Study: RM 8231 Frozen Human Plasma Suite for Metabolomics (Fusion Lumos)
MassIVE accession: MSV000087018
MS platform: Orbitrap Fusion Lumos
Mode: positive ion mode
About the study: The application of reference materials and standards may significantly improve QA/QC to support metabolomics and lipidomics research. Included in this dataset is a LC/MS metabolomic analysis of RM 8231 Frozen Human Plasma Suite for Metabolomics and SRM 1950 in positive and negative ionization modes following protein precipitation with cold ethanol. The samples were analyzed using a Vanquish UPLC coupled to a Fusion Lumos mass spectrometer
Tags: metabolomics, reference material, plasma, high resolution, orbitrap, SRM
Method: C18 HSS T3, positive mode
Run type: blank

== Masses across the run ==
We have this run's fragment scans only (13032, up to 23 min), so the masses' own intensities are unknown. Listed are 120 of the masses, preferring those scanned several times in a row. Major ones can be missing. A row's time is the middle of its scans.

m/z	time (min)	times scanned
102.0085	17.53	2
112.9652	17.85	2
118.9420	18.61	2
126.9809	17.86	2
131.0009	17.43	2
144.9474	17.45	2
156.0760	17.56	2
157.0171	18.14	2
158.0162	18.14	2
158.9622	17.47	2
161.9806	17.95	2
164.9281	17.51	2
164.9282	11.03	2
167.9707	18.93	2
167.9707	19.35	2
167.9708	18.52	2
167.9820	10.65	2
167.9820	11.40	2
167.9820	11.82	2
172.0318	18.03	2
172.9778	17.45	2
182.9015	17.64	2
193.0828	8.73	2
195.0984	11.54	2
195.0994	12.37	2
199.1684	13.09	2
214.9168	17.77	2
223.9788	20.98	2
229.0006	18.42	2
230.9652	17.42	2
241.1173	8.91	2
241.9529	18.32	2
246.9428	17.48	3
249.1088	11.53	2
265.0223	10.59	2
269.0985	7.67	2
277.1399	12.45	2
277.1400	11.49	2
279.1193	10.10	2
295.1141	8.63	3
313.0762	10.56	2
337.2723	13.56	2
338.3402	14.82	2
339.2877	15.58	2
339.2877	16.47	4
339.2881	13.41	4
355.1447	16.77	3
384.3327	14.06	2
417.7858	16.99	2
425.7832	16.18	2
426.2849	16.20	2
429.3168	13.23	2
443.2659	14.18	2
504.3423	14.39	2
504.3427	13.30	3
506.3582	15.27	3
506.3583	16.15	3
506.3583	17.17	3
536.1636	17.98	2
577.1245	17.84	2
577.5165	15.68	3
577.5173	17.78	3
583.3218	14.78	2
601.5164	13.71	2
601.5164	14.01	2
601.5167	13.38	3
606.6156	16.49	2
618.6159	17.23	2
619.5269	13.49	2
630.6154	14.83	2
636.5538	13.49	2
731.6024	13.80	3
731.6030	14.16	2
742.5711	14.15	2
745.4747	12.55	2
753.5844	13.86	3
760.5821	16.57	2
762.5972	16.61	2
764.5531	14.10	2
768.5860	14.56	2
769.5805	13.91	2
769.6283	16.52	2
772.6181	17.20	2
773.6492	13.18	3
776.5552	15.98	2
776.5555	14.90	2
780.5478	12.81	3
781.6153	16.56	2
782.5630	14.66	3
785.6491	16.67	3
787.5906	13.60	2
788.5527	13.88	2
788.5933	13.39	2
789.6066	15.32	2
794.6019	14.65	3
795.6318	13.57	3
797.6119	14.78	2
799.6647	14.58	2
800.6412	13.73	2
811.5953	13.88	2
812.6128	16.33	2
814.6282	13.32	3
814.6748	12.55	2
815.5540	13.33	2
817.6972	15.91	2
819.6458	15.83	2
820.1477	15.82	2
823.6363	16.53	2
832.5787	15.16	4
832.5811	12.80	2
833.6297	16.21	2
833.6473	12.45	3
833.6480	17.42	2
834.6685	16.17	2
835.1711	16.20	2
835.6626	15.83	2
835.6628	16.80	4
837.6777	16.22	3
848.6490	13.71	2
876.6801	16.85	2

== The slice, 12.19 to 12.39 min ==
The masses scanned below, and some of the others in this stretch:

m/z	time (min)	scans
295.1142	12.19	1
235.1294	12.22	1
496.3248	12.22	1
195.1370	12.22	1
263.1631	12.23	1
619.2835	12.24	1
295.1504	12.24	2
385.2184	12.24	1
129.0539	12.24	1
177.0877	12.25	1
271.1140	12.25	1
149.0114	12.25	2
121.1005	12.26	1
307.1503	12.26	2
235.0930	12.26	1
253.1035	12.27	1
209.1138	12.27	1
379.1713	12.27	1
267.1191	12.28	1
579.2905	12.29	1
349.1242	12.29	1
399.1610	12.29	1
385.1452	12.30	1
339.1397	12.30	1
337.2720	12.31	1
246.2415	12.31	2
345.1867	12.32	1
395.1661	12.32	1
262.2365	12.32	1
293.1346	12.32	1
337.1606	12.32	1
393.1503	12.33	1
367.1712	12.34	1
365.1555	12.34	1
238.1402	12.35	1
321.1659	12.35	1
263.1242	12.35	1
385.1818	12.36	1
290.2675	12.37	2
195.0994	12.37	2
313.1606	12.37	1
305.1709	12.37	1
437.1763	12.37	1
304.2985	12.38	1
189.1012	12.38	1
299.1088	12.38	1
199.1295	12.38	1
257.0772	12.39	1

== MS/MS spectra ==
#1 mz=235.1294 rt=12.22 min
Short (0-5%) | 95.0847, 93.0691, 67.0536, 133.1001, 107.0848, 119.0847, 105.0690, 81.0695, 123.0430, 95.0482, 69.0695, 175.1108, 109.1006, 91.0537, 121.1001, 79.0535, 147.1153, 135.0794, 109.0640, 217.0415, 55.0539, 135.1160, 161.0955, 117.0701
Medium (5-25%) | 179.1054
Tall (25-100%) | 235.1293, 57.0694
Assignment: Ion formula C12H20NaO3+; adduct and structure open. (p = 0.94).
Candidates for C12H20O3 [M+Na]+, with the chance of each: Dihydrojasmonic Acid, CCCCCC1C(=O)CCC1CC(=O)O, p=28%; something else, p=72%
Assigned peaks: 235.1293 = C12H20NaO3+ precursor; 179.1054 = C11H15O2+; 175.1108 = C12H15O+; 161.0955 = C11H13O+; 147.1153 = C11H15+; 135.1160 = C10H15+; 135.0794 = C9H11O+; 133.1001 = C10H13+; 123.0430 = C7H7O2+; 121.1001 = C9H13+; 119.0847 = C9H11+; 109.1006 = C8H13+; 109.0640 = C7H9O+; 107.0848 = C8H11+; 105.0690 = C8H9+; 95.0847 = C7H11+; 95.0482 = C6H7O+; 93.0691 = C7H9+; 91.0537 = C7H7+; 81.0695 = C6H9+; 79.0535 = C6H7+; 69.0695 = C5H9+; 67.0536 = C5H7+; 57.0694 = C4H9+; 55.0539 = C4H7+

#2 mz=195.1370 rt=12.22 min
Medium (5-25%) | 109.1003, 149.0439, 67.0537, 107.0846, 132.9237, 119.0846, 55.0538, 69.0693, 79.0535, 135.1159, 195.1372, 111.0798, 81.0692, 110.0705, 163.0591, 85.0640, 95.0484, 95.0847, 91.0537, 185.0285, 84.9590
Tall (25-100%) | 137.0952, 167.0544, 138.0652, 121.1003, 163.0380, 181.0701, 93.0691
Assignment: Ion formula C12H19O2+; adduct and structure open. (p = 1.00).
Assigned peaks: 195.1372 = C12H19O2+ precursor; 137.0952 = C9H13O+ (C3H6O lost); 135.1159 = C10H15+ (C2H4O2 lost); 121.1003 = C9H13+ (C3H6O2 lost); 119.0846 = C9H11+ (C3H8O2 lost); 111.0798 = C7H11O+ (C5H8O lost); 109.1003 = C8H13+ (C4H6O2 lost); 107.0846 = C8H11+ (C4H8O2 lost); 95.0847 = C7H11+; 95.0484 = C6H7O+; 93.0691 = C7H9+; 91.0537 = C7H7+; 85.0640 = C5H9O+; 81.0692 = C6H9+; 79.0535 = C6H7+; 69.0693 = C5H9+; 67.0537 = C5H7+; 55.0538 = C4H7+

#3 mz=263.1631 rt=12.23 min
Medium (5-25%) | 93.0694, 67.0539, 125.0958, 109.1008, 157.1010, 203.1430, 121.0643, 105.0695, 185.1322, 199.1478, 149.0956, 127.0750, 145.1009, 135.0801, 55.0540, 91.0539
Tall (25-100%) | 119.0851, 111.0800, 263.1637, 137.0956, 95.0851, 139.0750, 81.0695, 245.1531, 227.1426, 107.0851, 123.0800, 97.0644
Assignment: Ion formula C16H23O3+; adduct and structure open. (p = 1.00).
Assigned peaks: 263.1637 = C16H23O3+ precursor; 149.0956 = C10H13O+; 145.1009 = C11H13+; 139.0750 = C8H11O2+; 137.0956 = C9H13O+; 135.0801 = C9H11O+; 127.0750 = C7H11O2+; 125.0958 = C8H13O+; 123.0800 = C8H11O+; 121.0643 = C8H9O+; 119.0851 = C9H11+; 111.0800 = C7H11O+; 109.1008 = C8H13+; 107.0851 = C8H11+; 105.0695 = C8H9+; 97.0644 = C6H9O+; 95.0851 = C7H11+; 93.0694 = C7H9+; 91.0539 = C7H7+; 81.0695 = C6H9+; 67.0539 = C5H7+; 55.0540 = C4H7+

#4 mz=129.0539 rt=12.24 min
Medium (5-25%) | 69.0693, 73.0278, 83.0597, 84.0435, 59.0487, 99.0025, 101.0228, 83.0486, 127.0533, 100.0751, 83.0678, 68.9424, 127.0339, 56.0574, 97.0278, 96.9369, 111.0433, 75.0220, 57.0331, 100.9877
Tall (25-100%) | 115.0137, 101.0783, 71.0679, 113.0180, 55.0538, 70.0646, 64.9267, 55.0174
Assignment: Mass differences fit C2H4 to 101.0228, CH2O2 to 83.0486, C2H2O3 to 55.0538. By mass alone: 111.0433 C6H7O2+, 101.0228 C4H5O3+, 97.0278 C5H5O2+, 84.0435 C4H6NO+, 83.0597 C4H7N2+, 83.0486 C5H7O+, 73.0278 C3H5O2+, 69.0693 C5H9+, 59.0487 C3H7O+, 57.0331 C3H5O+, 55.0538 C4H7+, 55.0174 C3H3O+. Formula: undetermined. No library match.

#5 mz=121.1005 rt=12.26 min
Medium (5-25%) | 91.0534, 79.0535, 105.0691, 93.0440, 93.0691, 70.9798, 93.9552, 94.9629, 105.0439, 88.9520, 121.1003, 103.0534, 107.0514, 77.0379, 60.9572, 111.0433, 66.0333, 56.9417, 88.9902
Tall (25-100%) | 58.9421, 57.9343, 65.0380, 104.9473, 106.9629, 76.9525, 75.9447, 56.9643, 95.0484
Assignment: Ion formula C9H13+; adduct and structure open. May be an in-source fragment. Much of the strong signal is not assigned to this ion.

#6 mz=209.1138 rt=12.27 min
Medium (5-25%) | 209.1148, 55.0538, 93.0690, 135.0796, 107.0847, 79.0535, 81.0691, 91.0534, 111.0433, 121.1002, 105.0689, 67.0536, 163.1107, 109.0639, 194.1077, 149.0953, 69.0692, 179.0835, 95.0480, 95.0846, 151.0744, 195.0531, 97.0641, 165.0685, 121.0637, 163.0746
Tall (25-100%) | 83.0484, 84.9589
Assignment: Ion formula C12H17O3+; adduct and structure open. (p = 0.92).
Assigned peaks: 209.1148 = C12H17O3+ precursor; 163.1107 = C11H15O+ (CH2O2 lost); 163.0746 = C10H11O2+ (C2H6O lost); 151.0744 = C9H11O2+ (C3H6O lost); 149.0953 = C10H13O+ (C2H4O2 lost); 135.0796 = C9H11O+ (C3H6O2 lost); 121.1002 = C9H13+ (C3H4O3 lost); 121.0637 = C8H9O+ (C4H8O2 lost); 111.0433 = C6H7O2+ (C6H10O lost); 109.0639 = C7H9O+; 107.0847 = C8H11+; 105.0689 = C8H9+; 97.0641 = C6H9O+; 95.0846 = C7H11+; 95.0480 = C6H7O+; 93.0690 = C7H9+; 91.0534 = C7H7+; 83.0484 = C5H7O+; 81.0691 = C6H9+; 79.0535 = C6H7+; 69.0692 = C5H9+; 67.0536 = C5H7+; 55.0538 = C4H7+

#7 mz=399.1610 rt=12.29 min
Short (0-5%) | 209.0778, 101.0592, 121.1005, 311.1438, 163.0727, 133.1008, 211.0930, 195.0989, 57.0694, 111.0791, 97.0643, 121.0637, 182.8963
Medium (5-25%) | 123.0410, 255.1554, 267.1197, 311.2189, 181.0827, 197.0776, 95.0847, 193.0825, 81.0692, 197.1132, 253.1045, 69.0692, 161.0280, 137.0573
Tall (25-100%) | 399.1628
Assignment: By mass alone: 133.1008 C10H13+, 121.1005 C9H13+, 121.0637 C8H9O+, 101.0592 C5H9O2+, 97.0643 C6H9O+, 95.0847 C7H11+, 81.0692 C6H9+, 69.0692 C5H9+, 57.0694 C4H9+. Formula: undetermined. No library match.

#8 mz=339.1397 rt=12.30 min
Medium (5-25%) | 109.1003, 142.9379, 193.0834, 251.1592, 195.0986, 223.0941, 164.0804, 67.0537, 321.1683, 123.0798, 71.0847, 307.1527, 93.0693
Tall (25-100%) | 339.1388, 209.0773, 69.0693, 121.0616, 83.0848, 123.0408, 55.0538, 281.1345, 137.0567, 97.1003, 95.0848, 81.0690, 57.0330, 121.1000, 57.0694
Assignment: Tentative composition C15H24NaO7+. (p = 0.64).
Assigned peaks: 339.1388 = C15H24NaO7+ precursor; 281.1345 = C13H22NaO5+ (C2H2O2 lost); 251.1592 = C13H24NaO3+ (C2O4 lost); 223.0941 = C12H15O4+; 209.0773 = C9H14NaO4+; 195.0986 = C9H16NaO3+; 137.0567 = C6H10NaO2+; 123.0798 = C8H11O+; 123.0408 = C5H8NaO2+; 121.1000 = C9H13+; 121.0616 = C6H10NaO+; 109.1003 = C8H13+; 97.1003 = C7H13+; 95.0848 = C7H11+; 93.0693 = C7H9+; 83.0848 = C6H11+; 81.0690 = C6H9+; 71.0847 = C5H11+; 69.0693 = C5H9+; 67.0537 = C5H7+; 57.0694 = C4H9+; 57.0330 = C3H5O+; 55.0538 = C4H7+

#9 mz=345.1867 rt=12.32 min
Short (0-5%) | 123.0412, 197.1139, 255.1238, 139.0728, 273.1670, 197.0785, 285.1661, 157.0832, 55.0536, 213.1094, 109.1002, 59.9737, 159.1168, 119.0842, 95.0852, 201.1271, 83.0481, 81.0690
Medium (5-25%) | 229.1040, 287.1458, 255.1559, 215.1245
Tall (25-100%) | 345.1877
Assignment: Tentative composition C15H30NaO7+.

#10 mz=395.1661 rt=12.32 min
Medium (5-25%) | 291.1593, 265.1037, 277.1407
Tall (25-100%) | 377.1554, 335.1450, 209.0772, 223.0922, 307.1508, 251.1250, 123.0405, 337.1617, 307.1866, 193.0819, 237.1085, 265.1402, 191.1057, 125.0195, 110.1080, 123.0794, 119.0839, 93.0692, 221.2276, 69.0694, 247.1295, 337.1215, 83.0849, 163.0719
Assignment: Tentative composition C18H28NaO8+. (p = 0.59).
Assigned peaks: 377.1554 = C18H26NaO7+ (H2O lost); 337.1617 = C18H25O6+; 335.1450 = C16H24NaO6+ (C2H4O2 lost); 307.1866 = C16H28NaO4+ (C2O4 lost); 307.1508 = C17H23O5+; 277.1407 = C16H21O4+; 251.1250 = C14H19O4+; 247.1295 = C13H20NaO3+; 237.1085 = C11H18NaO4+; 223.0922 = C10H16NaO4+; 209.0772 = C9H14NaO4+; 193.0819 = C9H14NaO3+; 191.1057 = C12H15O2+; 163.0719 = C8H12NaO2+; 125.0195 = C4H6NaO3+; 123.0794 = C8H11O+; 123.0405 = C5H8NaO2+; 119.0839 = C9H11+; 93.0692 = C7H9+; 83.0849 = C6H11+; 69.0694 = C5H9+

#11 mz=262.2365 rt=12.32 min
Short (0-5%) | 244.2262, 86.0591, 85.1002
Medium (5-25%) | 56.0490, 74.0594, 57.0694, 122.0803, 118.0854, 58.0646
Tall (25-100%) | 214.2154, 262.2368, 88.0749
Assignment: Ion formula C14H32NO3+; adduct and structure open. (p = 0.98).
Assigned peaks: 262.2368 = C14H32NO3+ precursor; 214.2154 = C13H28NO+ (CH4O2 lost); 122.0803 = C4H12NO3+; 118.0854 = C5H12NO2+; 88.0749 = C4H10NO+; 86.0591 = C4H8NO+; 85.1002 = C6H13+; 74.0594 = C3H8NO+; 58.0646 = C3H8N+; 57.0694 = C4H9+; 56.0490 = C3H6N+

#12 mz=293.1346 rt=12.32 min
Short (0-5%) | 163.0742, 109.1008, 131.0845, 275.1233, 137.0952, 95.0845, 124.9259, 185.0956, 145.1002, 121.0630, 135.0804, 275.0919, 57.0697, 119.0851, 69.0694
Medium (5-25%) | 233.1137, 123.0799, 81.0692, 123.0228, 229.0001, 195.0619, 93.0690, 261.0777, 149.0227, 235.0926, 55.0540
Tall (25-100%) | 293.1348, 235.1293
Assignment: Ion C14H22NaO5+, likely [M+Na]+ of C14H22O5; structure open. (p = 0.84).
Assigned peaks: 293.1348 = C14H22NaO5+ precursor; 275.1233 = C14H20NaO4+ (H2O lost); 235.1293 = C12H20NaO3+ (C2H2O2 lost); 235.0926 = C11H16NaO4+ (C3H6O lost); 233.1137 = C12H18NaO3+ (C2H4O2 lost); 195.0619 = C8H12NaO4+ (C6H10O lost); 185.0956 = C13H13O+; 163.0742 = C10H11O2+; 149.0227 = C8H5O3+; 145.1002 = C11H13+; 137.0952 = C9H13O+; 135.0804 = C9H11O+; 131.0845 = C10H11+; 123.0799 = C8H11O+; 121.0630 = C8H9O+; 119.0851 = C9H11+; 109.1008 = C8H13+; 95.0845 = C7H11+; 93.0690 = C7H9+; 81.0692 = C6H9+; 69.0694 = C5H9+; 57.0697 = C4H9+; 55.0540 = C4H7+

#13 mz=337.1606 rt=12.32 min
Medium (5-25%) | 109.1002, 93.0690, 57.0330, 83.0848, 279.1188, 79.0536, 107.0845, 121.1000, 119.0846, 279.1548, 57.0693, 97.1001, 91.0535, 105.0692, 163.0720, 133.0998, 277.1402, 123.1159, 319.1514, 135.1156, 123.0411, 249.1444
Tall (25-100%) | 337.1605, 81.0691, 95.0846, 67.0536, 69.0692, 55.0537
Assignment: Ion C16H26NaO6+, likely [M+Na]+ of C16H26O6; structure open. (p = 0.76).
Assigned peaks: 337.1605 = C16H26NaO6+ precursor; 279.1548 = C14H24NaO4+ (C2H2O2 lost); 279.1188 = C13H20NaO5+ (C3H6O lost); 277.1402 = C16H21O4+; 249.1444 = C13H22NaO3+ (C3H4O3 lost); 163.0720 = C8H12NaO2+; 135.1156 = C10H15+; 133.0998 = C10H13+; 123.1159 = C9H15+; 123.0411 = C5H8NaO2+; 121.1000 = C9H13+; 119.0846 = C9H11+; 109.1002 = C8H13+; 107.0845 = C8H11+; 105.0692 = C8H9+; 97.1001 = C7H13+; 95.0846 = C7H11+; 93.0690 = C7H9+; 91.0535 = C7H7+; 83.0848 = C6H11+; 81.0691 = C6H9+; 79.0536 = C6H7+; 69.0692 = C5H9+; 67.0536 = C5H7+; 57.0693 = C4H9+; 57.0330 = C3H5O+; 55.0537 = C4H7+

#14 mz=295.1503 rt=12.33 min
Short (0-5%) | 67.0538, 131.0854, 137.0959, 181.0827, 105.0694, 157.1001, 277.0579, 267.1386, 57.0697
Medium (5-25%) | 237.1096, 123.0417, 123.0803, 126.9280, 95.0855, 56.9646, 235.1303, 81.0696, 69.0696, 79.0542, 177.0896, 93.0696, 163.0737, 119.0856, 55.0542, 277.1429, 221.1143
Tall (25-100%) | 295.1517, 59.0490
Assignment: By mass alone: 157.1001 C12H13+, 105.0694 C8H9+, 93.0696 C7H9+, 81.0696 C6H9+, 79.0542 C6H7+, 69.0696 C5H9+, 67.0538 C5H7+, 59.0490 C3H7O+, 57.0697 C4H9+, 55.0542 C4H7+. Formula: undetermined. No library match.

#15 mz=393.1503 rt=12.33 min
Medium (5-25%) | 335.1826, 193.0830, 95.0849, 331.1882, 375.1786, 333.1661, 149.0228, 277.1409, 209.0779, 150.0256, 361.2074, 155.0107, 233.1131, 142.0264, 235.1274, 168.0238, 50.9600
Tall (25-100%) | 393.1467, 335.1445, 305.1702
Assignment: Tentative composition C18H26NaO8+. A better scan would help confirm this.

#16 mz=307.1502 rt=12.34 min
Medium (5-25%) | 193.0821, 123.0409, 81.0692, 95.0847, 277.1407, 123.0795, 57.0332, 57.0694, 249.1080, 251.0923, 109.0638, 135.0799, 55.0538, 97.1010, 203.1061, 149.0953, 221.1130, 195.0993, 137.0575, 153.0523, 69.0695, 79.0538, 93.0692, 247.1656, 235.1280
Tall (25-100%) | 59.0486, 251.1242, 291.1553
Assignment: Tentative composition C15H24NaO5+. (p = 0.83).
Assigned peaks: 251.1242 = C12H20NaO4+ (C3H4O lost); 249.1080 = C12H18NaO4+ (C3H6O lost); 235.1280 = C12H20NaO3+ (C3H4O2 lost); 221.1130 = C11H18NaO3+ (C4H6O2 lost); 203.1061 = C13H15O2+; 195.0993 = C11H15O3+; 193.0821 = C9H14NaO3+; 149.0953 = C10H13O+; 135.0799 = C9H11O+; 123.0795 = C8H11O+; 123.0409 = C5H8NaO2+; 109.0638 = C7H9O+; 97.1010 = C7H13+; 95.0847 = C7H11+; 93.0692 = C7H9+; 81.0692 = C6H9+; 79.0538 = C6H7+; 69.0695 = C5H9+; 59.0486 = C3H7O+; 57.0694 = C4H9+; 57.0332 = C3H5O+; 55.0538 = C4H7+

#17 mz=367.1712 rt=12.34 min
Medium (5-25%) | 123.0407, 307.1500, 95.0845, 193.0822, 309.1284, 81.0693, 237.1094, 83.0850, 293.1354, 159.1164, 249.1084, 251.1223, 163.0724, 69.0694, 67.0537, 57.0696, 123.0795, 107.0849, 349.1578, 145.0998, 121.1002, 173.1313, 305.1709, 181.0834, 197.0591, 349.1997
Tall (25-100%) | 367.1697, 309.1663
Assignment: Tentative composition C17H28NaO7+. (p = 0.64).
Assigned peaks: 367.1697 = C17H28NaO7+ precursor; 309.1663 = C17H25O5+; 309.1284 = C14H22NaO6+ (C3H6O lost); 307.1500 = C15H24NaO5+ (C2H4O2 lost); 305.1709 = C16H26NaO4+ (CH2O3 lost); 293.1354 = C16H21O5+; 249.1084 = C12H18NaO4+; 237.1094 = C13H17O4+; 197.0591 = C13H9O2+; 193.0822 = C9H14NaO3+; 173.1313 = C13H17+; 163.0724 = C8H12NaO2+; 159.1164 = C12H15+; 145.0998 = C11H13+; 123.0795 = C8H11O+; 123.0407 = C5H8NaO2+; 121.1002 = C9H13+; 107.0849 = C8H11+; 95.0845 = C7H11+; 83.0850 = C6H11+; 81.0693 = C6H9+; 69.0694 = C5H9+; 67.0537 = C5H7+; 57.0696 = C4H9+

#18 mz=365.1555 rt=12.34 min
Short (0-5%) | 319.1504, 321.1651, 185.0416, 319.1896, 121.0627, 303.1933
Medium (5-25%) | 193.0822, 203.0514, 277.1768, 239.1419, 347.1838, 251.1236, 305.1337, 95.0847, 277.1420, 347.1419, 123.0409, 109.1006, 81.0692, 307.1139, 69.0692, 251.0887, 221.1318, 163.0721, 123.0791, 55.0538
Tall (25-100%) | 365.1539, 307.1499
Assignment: Tentative composition C17H26NaO7+. (p = 0.61).
Assigned peaks: 365.1539 = C17H26NaO7+ precursor; 321.1651 = C16H26NaO5+ (CO2 lost); 319.1504 = C16H24NaO5+ (CH2O2 lost); 307.1499 = C15H24NaO5+ (C2H2O2 lost); 307.1139 = C14H20NaO6+ (C3H6O lost); 305.1337 = C15H22NaO5+ (C2H4O2 lost); 277.1420 = C16H21O4+; 251.1236 = C12H20NaO4+; 251.0887 = C13H15O5+; 203.0514 = C6H12NaO6+; 193.0822 = C9H14NaO3+; 163.0721 = C8H12NaO2+; 123.0791 = C8H11O+; 123.0409 = C5H8NaO2+; 109.1006 = C8H13+; 95.0847 = C7H11+; 81.0692 = C6H9+; 69.0692 = C5H9+; 55.0538 = C4H7+

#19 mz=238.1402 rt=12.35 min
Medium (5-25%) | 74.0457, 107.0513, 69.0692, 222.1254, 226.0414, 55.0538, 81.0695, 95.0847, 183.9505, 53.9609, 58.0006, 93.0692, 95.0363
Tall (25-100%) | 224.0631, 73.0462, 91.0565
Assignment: By mass alone: 95.0847 C7H11+, 81.0695 C6H9+, 69.0692 C5H9+, 55.0538 C4H7+. Formula: undetermined. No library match.

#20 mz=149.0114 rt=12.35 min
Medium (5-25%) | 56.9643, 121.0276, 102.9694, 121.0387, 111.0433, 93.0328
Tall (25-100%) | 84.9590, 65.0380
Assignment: Mass differences fit C2H6O to 102.9694. Formula: undetermined. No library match.

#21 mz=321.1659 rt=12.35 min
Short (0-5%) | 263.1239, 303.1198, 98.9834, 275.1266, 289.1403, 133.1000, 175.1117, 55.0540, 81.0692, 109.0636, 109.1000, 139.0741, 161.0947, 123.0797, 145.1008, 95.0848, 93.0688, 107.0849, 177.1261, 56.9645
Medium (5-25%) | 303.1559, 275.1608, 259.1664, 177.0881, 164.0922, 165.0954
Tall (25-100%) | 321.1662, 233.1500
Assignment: Ion C16H26NaO5+, likely [M+Na]+ of C16H26O5; structure open.

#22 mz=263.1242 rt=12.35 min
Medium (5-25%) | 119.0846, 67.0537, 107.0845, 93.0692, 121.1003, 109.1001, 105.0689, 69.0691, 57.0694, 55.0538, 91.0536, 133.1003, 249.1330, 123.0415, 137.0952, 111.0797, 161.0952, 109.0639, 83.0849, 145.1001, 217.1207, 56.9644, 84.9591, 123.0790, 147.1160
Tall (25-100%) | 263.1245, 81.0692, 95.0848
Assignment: Ion C13H20NaO4+, likely [M+Na]+ of C13H20O4; structure open. (p = 0.88).
Assigned peaks: 263.1245 = C13H20NaO4+ precursor; 161.0952 = C11H13O+; 147.1160 = C11H15+; 145.1001 = C11H13+; 137.0952 = C9H13O+; 133.1003 = C10H13+; 123.0790 = C8H11O+; 123.0415 = C5H8NaO2+; 121.1003 = C9H13+; 119.0846 = C9H11+; 111.0797 = C7H11O+; 109.1001 = C8H13+; 109.0639 = C7H9O+; 107.0845 = C8H11+; 105.0689 = C8H9+; 95.0848 = C7H11+; 93.0692 = C7H9+; 91.0536 = C7H7+; 83.0849 = C6H11+; 81.0692 = C6H9+; 69.0691 = C5H9+; 67.0537 = C5H7+; 57.0694 = C4H9+; 55.0538 = C4H7+

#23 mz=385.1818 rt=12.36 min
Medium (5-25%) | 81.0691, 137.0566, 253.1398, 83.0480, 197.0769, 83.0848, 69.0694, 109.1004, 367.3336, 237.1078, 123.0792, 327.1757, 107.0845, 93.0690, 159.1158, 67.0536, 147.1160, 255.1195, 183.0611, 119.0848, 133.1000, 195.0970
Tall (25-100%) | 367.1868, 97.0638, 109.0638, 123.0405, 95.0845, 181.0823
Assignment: Mass differences fit C5H8O4 to 253.1398. By mass alone: 159.1158 C12H15+, 147.1160 C11H15+, 133.1000 C10H13+, 123.0792 C8H11O+, 119.0848 C9H11+, 109.1004 C8H13+, 109.0638 C7H9O+, 107.0845 C8H11+, 97.0638 C6H9O+, 95.0845 C7H11+, 93.0690 C7H9+, 83.0848 C6H11+, 81.0691 C6H9+, 69.0694 C5H9+, 67.0536 C5H7+. Formula: undetermined. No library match.

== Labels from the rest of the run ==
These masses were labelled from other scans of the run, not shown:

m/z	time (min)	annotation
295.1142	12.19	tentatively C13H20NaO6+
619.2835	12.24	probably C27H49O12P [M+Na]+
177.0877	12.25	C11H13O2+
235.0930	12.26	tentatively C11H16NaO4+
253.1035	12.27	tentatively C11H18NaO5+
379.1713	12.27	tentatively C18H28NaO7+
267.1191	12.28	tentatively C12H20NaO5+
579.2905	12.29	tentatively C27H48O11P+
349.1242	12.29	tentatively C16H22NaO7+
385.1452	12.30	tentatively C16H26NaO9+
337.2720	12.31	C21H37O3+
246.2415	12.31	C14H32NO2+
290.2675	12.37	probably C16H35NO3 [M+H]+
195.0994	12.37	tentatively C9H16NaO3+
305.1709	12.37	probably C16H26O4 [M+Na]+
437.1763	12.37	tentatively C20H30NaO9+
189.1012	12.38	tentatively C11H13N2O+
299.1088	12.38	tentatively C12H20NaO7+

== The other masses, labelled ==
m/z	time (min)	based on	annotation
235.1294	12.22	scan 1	C12H20NaO3+
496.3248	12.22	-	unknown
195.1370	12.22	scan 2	C12H19O2+
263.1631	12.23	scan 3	C16H23O3+
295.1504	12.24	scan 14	unknown
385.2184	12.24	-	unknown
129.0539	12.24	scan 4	unknown
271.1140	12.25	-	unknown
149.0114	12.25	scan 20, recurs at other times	unknown (perhaps background, or a peak's tail)
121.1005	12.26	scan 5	probably C9H13+ (the spectrum may be mixed)
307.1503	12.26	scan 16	tentatively C15H24NaO5+
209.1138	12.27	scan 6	C12H17O3+
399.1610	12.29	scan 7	unknown
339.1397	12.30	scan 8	tentatively C15H24NaO7+
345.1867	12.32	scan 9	tentatively C15H30NaO7+
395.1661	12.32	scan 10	tentatively C18H28NaO8+
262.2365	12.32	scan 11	C14H32NO3+
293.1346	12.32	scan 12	probably C14H22O5 [M+Na]+
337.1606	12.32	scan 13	probably C16H26O6 [M+Na]+
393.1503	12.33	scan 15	tentatively C18H26NaO8+
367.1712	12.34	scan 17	tentatively C17H28NaO7+
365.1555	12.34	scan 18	tentatively C17H26NaO7+
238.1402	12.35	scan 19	unknown
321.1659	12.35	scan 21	probably C16H26O5 [M+Na]+
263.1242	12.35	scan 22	probably C13H20O4 [M+Na]+
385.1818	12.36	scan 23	unknown
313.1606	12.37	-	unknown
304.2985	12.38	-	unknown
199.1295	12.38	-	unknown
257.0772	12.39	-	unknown